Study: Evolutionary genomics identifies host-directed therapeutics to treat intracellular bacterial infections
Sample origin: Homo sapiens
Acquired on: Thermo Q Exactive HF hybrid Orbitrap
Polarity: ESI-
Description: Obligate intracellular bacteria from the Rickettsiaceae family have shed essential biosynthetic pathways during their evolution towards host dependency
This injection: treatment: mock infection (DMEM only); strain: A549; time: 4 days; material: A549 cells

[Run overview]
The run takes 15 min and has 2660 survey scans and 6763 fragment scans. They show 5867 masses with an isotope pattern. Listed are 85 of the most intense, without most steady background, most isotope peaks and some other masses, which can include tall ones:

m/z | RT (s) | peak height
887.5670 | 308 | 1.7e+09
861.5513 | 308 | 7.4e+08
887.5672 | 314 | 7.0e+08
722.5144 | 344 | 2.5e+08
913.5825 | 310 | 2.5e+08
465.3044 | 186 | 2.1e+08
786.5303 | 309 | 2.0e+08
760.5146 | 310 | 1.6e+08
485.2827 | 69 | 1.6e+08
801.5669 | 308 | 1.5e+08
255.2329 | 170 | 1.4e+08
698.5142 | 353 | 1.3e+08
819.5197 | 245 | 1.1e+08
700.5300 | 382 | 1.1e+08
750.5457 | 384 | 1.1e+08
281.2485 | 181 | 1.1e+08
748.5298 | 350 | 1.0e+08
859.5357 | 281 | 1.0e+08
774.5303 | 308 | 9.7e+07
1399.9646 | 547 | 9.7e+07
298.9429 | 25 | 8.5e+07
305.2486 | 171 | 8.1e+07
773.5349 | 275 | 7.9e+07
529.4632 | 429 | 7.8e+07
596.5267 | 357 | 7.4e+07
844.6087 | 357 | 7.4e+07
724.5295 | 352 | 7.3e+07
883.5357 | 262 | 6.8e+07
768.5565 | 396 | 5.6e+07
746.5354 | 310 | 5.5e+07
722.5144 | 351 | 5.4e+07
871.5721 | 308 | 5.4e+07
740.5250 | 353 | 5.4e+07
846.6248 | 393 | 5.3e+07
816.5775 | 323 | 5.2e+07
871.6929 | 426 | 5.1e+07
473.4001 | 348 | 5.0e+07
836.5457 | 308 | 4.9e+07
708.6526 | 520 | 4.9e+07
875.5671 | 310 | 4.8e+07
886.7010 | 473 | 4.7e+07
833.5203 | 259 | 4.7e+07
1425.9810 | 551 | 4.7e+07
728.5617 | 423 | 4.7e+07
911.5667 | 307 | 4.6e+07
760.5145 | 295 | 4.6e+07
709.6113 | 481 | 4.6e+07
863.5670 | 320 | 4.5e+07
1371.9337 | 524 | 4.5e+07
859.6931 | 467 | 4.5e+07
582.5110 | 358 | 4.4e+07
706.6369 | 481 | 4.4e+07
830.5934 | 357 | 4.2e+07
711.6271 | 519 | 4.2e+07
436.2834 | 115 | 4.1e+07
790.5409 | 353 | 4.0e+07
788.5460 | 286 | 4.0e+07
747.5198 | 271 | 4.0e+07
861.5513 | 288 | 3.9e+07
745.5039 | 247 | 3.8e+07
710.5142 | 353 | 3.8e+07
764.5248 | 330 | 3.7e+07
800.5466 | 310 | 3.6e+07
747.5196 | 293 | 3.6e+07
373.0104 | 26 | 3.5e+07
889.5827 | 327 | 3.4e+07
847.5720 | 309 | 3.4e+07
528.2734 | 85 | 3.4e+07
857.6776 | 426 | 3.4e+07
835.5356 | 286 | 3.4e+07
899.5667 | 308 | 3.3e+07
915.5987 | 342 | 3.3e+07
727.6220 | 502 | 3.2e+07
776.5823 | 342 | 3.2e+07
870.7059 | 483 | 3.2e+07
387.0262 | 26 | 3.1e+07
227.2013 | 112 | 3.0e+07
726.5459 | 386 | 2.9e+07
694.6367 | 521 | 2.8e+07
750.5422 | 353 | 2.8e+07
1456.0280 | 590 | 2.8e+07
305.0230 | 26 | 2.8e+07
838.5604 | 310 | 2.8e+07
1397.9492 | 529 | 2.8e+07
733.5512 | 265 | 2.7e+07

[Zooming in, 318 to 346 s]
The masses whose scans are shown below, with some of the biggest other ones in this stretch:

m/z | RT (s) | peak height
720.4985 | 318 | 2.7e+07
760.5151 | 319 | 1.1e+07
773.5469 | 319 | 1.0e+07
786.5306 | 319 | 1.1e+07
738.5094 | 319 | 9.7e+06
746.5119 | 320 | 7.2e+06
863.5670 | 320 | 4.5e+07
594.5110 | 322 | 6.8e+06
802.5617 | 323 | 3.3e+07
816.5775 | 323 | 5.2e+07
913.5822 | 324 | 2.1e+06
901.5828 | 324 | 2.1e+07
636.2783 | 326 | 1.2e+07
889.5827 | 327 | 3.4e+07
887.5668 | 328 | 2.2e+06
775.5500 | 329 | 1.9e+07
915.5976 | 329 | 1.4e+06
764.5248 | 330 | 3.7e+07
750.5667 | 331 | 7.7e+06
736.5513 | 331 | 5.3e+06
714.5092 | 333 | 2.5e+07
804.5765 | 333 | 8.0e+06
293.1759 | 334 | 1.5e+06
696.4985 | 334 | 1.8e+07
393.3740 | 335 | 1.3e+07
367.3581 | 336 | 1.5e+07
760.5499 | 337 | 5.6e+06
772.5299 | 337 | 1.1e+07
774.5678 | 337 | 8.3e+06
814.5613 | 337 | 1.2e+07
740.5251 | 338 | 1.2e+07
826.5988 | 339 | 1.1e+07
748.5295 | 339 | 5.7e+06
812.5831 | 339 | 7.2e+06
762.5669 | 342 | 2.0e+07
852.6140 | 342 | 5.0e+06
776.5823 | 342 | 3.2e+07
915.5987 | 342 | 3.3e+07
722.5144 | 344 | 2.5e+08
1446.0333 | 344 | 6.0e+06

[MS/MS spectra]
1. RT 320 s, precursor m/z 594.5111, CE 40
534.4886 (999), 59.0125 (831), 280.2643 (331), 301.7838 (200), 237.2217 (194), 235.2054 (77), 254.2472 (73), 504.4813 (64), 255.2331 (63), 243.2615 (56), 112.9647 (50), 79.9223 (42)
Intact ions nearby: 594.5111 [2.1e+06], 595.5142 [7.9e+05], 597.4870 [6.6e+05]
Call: Composition C36H68NO5-; not identified further.
Assigned peaks: 237.2217 C16H29O- | 255.2331 C16H31O2- | 280.2643 C18H34NO- | 534.4886 C34H64NO3- (loss of C2H4O2)

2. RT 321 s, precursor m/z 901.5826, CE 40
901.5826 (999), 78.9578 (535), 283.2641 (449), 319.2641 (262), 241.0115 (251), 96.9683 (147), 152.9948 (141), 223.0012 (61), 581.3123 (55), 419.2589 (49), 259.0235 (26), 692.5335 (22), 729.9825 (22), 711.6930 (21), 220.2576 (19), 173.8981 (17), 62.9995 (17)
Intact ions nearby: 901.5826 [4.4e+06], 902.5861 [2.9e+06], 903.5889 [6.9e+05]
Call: Fragments are those of a phosphatidylinositol. Mass fits PI 18:0_21:3, C48H87O13P, as [M-H]-. Double-bond positions are not determined.
Assigned peaks: 152.9948 C3H6O5P- | 223.0012 C6H8O7P- | 241.0115 C6H10O8P- | 283.2641 C18H35O2- | 319.2641 C21H35O2- | 419.2589 C28H35O3- | 901.5826 C48H86O13P- precursor

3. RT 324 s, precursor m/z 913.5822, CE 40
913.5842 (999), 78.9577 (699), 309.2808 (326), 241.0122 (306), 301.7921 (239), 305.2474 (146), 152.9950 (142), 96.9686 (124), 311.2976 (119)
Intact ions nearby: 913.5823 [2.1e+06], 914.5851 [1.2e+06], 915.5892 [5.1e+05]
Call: [M-H]- of PI 20:1_20:3, C49H87O13P (rule-based lipid annotation).
Assigned peaks: 96.9686 H2O4P- | 152.9950 C3H6O5P- | 241.0122 C6H10O8P- | 305.2474 C20H33O2- | 913.5842 C49H86O13P- precursor

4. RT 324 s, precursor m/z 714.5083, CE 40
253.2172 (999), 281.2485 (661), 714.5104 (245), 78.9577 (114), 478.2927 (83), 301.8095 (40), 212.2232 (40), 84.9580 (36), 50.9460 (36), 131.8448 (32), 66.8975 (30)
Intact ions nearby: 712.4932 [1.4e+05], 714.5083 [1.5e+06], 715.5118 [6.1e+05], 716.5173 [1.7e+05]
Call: Likely formula C39H74NO8P ([M-H]-, ion C39H73NO8P-). Likely class: Glycerophospholipids.
Assigned peaks: 253.2172 C16H29O2- | 281.2485 C18H33O2- | 478.2927 C23H45NO7P- | 714.5104 C39H73NO8P- precursor

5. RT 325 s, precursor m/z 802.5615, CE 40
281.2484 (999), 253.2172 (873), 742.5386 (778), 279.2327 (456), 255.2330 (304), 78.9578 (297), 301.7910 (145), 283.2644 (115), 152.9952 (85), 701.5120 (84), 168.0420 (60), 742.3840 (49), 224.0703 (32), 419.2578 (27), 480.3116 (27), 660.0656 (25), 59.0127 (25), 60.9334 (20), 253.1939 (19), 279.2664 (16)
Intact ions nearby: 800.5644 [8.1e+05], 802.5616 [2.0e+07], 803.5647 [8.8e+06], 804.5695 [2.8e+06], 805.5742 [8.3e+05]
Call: PC 34:2, C42H80NO8P, [M+HCOO]-; phosphatidylcholine by its class-specific fragments.
Assigned peaks: 152.9952 C3H6O5P- | 168.0420 C4H11NO4P- | 253.2172 C16H29O2- | 255.2330 C16H31O2- | 279.2327 C18H31O2- | 281.2484 C18H33O2- | 283.2644 C18H35O2- | 701.5120 C39H74O8P- (loss of C4H7NO2) | 742.5386 C41H77NO8P- (loss of C2H4O2)

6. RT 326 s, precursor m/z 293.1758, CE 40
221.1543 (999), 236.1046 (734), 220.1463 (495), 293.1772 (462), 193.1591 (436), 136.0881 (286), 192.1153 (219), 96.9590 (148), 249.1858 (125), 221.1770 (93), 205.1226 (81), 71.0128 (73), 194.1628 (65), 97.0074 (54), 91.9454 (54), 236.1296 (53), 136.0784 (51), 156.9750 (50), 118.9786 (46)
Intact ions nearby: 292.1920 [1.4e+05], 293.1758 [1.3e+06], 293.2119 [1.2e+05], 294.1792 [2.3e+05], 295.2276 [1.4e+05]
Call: Precursor ion composition C17H25O4-; no structure assigned.
Assigned peaks: 71.0128 C3H3O2- | 192.1153 C12H16O2-• | 193.1591 C13H21O- (loss of C4H4O3) | 205.1226 C13H17O2- (loss of C4H8O2) | 220.1463 C14H20O2-• | 221.1543 C14H21O2- (loss of C3H4O2) | 236.1046 C13H16O4-• | 249.1858 C16H25O2- (loss of CO2) | 293.1772 C17H25O4- precursor

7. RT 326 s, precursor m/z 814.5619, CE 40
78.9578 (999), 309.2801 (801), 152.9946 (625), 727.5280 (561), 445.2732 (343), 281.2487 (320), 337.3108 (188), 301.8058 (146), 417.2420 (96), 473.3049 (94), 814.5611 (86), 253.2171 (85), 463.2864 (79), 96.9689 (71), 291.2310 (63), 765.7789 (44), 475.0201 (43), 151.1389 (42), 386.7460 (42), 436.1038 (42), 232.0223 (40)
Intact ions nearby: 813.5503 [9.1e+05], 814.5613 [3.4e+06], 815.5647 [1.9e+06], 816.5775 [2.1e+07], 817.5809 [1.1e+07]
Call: [M-H]- of PS 18:1_20:1, C44H82NO10P (rule-based lipid annotation). Chain lengths come from the fragments; sn-positions and double-bond positions are open.
Assigned peaks: 96.9689 H2O4P- | 253.2171 C16H29O2- | 281.2487 C18H33O2- | 309.2801 C20H37O2- | 337.3108 C22H41O2- | 727.5280 C41H76O8P- (loss of C3H5NO2) | 814.5611 C44H81NO10P- precursor

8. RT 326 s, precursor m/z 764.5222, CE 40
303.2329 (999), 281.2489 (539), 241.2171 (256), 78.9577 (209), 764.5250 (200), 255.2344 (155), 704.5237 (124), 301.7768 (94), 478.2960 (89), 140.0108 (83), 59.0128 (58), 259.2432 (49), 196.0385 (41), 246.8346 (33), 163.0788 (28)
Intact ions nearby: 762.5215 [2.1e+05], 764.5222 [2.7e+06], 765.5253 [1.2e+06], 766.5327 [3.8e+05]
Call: Fragments are those of a phosphatidylethanolamine. Mass fits PE 18:1_20:4, C43H76NO8P, as [M-H]-. Chain lengths come from the fragments; sn-positions and double-bond positions are open.
Assigned peaks: 140.0108 C2H7NO4P- | 196.0385 C5H11NO5P- | 241.2171 C15H29O2- | 259.2432 C19H31- | 281.2489 C18H33O2- | 303.2329 C20H31O2- | 764.5250 C43H75NO8P- precursor

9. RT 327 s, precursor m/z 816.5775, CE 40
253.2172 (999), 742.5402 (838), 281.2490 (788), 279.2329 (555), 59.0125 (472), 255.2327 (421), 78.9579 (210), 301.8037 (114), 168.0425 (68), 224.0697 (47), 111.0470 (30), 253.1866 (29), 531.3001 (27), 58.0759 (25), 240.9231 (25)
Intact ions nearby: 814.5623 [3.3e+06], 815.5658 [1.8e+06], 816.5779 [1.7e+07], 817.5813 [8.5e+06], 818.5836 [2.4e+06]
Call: Elutes with scan 5, and together they fit one molecule, C42H80NO8P, as [M+HCOO]- there and [M+CH3COO]- here. Lipid: PC 34:2 (C42H80NO8P, [M+CH3COO]-). Sum composition; the individual chains are not resolved.
Assigned peaks: 168.0425 C4H11NO4P- | 224.0697 C7H15NO5P- | 253.2172 C16H29O2- | 255.2327 C16H31O2- | 279.2329 C18H31O2- | 281.2490 C18H33O2- | 742.5402 C41H77NO8P- (loss of C3H6O2)

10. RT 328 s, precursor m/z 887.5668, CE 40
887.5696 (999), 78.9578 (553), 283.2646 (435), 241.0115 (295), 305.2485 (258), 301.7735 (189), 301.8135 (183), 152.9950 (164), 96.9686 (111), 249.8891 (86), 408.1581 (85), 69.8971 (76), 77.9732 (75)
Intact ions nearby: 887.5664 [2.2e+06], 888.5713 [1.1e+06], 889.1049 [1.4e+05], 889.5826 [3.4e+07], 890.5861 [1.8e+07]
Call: [M-H]- of PI 18:0_20:3, C47H85O13P (rule-based lipid annotation).
Assigned peaks: 96.9686 H2O4P- | 152.9950 C3H6O5P- | 241.0115 C6H10O8P- | 283.2646 C18H35O2- | 305.2485 C20H33O2- | 408.1581 C24H24O6-• | 887.5696 C47H84O13P- precursor

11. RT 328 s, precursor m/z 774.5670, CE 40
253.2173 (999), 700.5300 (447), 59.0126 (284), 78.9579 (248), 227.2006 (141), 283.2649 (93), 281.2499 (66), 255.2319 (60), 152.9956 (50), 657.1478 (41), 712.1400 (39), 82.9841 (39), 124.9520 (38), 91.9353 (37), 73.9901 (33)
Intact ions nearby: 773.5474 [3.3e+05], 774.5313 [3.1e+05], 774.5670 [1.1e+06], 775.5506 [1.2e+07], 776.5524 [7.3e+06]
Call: Likely formula C40H78NO7P ([M+CH3COO]-, ion C42H81NO9P-). Likely class: Glycerophospholipids.
Assigned peaks: 152.9956 C3H6O5P- | 227.2006 C14H27O2- | 253.2173 C16H29O2- | 255.2319 C16H31O2- | 283.2649 C18H35O2- | 700.5300 C39H75NO7P- (loss of C3H6O2)

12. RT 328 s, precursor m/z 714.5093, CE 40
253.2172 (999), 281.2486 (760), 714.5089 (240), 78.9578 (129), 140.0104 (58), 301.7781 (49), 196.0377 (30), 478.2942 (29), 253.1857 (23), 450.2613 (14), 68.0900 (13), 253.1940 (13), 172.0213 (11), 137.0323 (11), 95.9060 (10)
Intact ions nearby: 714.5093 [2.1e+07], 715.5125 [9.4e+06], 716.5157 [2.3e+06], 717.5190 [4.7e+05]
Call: Lipid: PE 16:1_18:1 (C39H74NO8P, [M-H]-).
Assigned peaks: 253.2172 C16H29O2- | 281.2486 C18H33O2- | 714.5089 C39H73NO8P- precursor

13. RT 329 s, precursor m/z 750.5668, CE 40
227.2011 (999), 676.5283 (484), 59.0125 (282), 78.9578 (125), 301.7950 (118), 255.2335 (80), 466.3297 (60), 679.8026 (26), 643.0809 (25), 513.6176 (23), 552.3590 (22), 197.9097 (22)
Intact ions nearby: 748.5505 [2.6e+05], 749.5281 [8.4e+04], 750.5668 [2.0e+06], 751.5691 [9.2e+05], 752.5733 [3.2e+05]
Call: Likely formula C38H78NO7P ([M+CH3COO]-, ion C40H81NO9P-). Likely class: Glycerophospholipids.
Assigned peaks: 227.2011 C14H27O2- | 255.2335 C16H31O2- | 466.3297 C23H49NO6P- | 676.5283 C37H75NO7P- (loss of C3H6O2)

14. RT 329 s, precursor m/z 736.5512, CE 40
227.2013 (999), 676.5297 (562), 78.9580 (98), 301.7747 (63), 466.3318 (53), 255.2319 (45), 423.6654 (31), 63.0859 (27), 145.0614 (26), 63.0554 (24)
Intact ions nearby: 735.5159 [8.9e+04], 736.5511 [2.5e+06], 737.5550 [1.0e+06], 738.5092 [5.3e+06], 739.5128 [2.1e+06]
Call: Elutes with scan 13, and the two masses fit one molecule, C38H78NO7P, as [M+CH3COO]- there and [M+HCOO]- here. Tentatively the lipid PC O-30:0 (C38H78NO7P, [M+HCOO]-).
Assigned peaks: 227.2013 C14H27O2- | 255.2319 C16H31O2- | 676.5297 C37H75NO7P- (loss of C2H4O2)

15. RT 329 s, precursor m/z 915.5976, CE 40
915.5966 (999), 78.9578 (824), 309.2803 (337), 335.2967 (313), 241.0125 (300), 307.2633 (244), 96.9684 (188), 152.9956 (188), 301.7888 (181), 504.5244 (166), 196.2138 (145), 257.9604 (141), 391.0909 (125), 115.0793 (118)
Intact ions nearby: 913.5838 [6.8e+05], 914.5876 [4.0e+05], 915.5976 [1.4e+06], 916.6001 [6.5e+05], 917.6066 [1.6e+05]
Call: PI 20:1_20:2, C49H89O13P, [M-H]-; phosphatidylinositol by its class-specific fragments. Chain lengths come from the fragments; sn-positions and double-bond positions are open.
Assigned peaks: 152.9956 C3H6O5P- | 241.0125 C6H10O8P- | 307.2633 C20H35O2- | 309.2803 C20H37O2- | 915.5966 C49H88O13P- precursor

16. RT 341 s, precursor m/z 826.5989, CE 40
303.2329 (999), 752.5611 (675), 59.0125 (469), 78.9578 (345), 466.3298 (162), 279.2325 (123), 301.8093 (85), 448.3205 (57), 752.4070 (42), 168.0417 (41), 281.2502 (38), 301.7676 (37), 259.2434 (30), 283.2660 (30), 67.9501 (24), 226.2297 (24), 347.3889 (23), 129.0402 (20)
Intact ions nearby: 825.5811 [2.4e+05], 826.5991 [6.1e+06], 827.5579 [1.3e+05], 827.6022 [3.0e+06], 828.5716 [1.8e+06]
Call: Likely formula C44H82NO7P ([M+CH3COO]-, ion C46H85NO9P-). Likely class: Glycerophospholipids.
Assigned peaks: 279.2325 C18H31O2- | 303.2329 C20H31O2- | 466.3298 C23H49NO6P- | 752.5611 C43H79NO7P- (loss of C3H6O2)

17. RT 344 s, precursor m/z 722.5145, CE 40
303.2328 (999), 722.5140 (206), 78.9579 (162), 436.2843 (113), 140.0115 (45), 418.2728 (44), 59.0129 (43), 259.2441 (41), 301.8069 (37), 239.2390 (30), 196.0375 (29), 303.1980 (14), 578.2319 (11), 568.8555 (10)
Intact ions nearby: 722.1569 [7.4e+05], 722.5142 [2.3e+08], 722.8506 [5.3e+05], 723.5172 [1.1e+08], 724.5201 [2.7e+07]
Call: Composition C41H73NO7P-; not identified further. Likely class: Glycerophospholipids.
Assigned peaks: 59.0129 C2H3O2- | 140.0115 C2H7NO4P- | 303.2328 C20H31O2- | 418.2728 C21H41NO5P- | 722.5140 C41H73NO7P- precursor

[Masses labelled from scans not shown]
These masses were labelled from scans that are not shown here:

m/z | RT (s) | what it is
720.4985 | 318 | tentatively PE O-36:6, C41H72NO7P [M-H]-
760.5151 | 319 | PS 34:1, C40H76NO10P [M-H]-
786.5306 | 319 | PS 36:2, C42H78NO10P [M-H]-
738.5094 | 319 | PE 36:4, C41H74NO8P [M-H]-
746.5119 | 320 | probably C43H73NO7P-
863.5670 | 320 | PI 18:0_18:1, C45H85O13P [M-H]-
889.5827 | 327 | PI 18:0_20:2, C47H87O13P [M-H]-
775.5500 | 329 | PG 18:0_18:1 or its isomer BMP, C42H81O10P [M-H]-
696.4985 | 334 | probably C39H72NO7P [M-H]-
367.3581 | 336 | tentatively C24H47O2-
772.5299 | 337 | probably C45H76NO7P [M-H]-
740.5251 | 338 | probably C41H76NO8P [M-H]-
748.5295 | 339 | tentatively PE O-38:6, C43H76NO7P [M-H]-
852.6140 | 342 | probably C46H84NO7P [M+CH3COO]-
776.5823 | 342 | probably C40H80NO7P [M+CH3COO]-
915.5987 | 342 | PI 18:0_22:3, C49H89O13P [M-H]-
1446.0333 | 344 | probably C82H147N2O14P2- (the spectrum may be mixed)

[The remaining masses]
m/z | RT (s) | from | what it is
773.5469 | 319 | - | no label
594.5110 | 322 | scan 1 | C36H68NO5-
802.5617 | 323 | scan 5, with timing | probably [M+HCOO]- of the molecule that gives 816.5775 (PC 34:2)
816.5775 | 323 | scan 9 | PC 34:2, C42H80NO8P [M+CH3COO]-
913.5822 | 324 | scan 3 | PI 20:1_20:3, C49H87O13P [M-H]-
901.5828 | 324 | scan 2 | PI 18:0_21:3, C48H87O13P [M-H]-
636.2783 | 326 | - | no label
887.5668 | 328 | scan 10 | PI 18:0_20:3, C47H85O13P [M-H]-
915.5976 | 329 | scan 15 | PI 20:1_20:2, C49H89O13P [M-H]-
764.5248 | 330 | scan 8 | PE 18:1_20:4, C43H76NO8P [M-H]-
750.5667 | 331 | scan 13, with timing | probably [M+CH3COO]- of the molecule that gives 736.5513 (tentatively PC O-30:0)
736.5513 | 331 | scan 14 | tentatively PC O-30:0, C38H78NO7P [M+HCOO]-
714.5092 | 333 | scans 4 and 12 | PE 16:1_18:1, C39H74NO8P [M-H]-
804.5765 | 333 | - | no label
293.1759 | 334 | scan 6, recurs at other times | C17H25O4- (perhaps background, or a peak's tail)
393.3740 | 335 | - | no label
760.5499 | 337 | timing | probably [M+HCOO]- of the molecule that gives 774.5678 (C40H78NO7P)
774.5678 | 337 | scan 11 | probably C40H78NO7P [M+CH3COO]-
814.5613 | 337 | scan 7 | PS 18:1_20:1, C44H82NO10P [M-H]-
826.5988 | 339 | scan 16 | probably C44H82NO7P [M+CH3COO]-
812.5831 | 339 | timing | probably [M+HCOO]- of the molecule that gives 826.5988 (C44H82NO7P)
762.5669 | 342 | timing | probably [M+HCOO]- of the molecule that gives 776.5823 (C40H80NO7P)
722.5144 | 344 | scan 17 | C41H73NO7P-

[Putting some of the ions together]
- At 323 s, 2 masses probably come from one molecule, PC 34:2 (C42H80NO8P): 816.5775 [M+CH3COO]- and 802.5617 [M+HCOO]-.
- At 331 s, 2 masses probably come from one molecule, tentatively PC O-30:0 (C38H78NO7P): 736.5513 [M+HCOO]- and 750.5667 [M+CH3COO]-.
- At 337 s, 2 masses probably come from one molecule, C40H78NO7P: 774.5678 [M+CH3COO]- and 760.5499 [M+HCOO]-.
- At 339 s, 2 masses probably come from one molecule, C44H82NO7P: 826.5988 [M+CH3COO]- and 812.5831 [M+HCOO]-.
- At 342 s, 2 masses probably come from one molecule, C40H80NO7P: 776.5823 [M+CH3COO]- and 762.5669 [M+HCOO]-.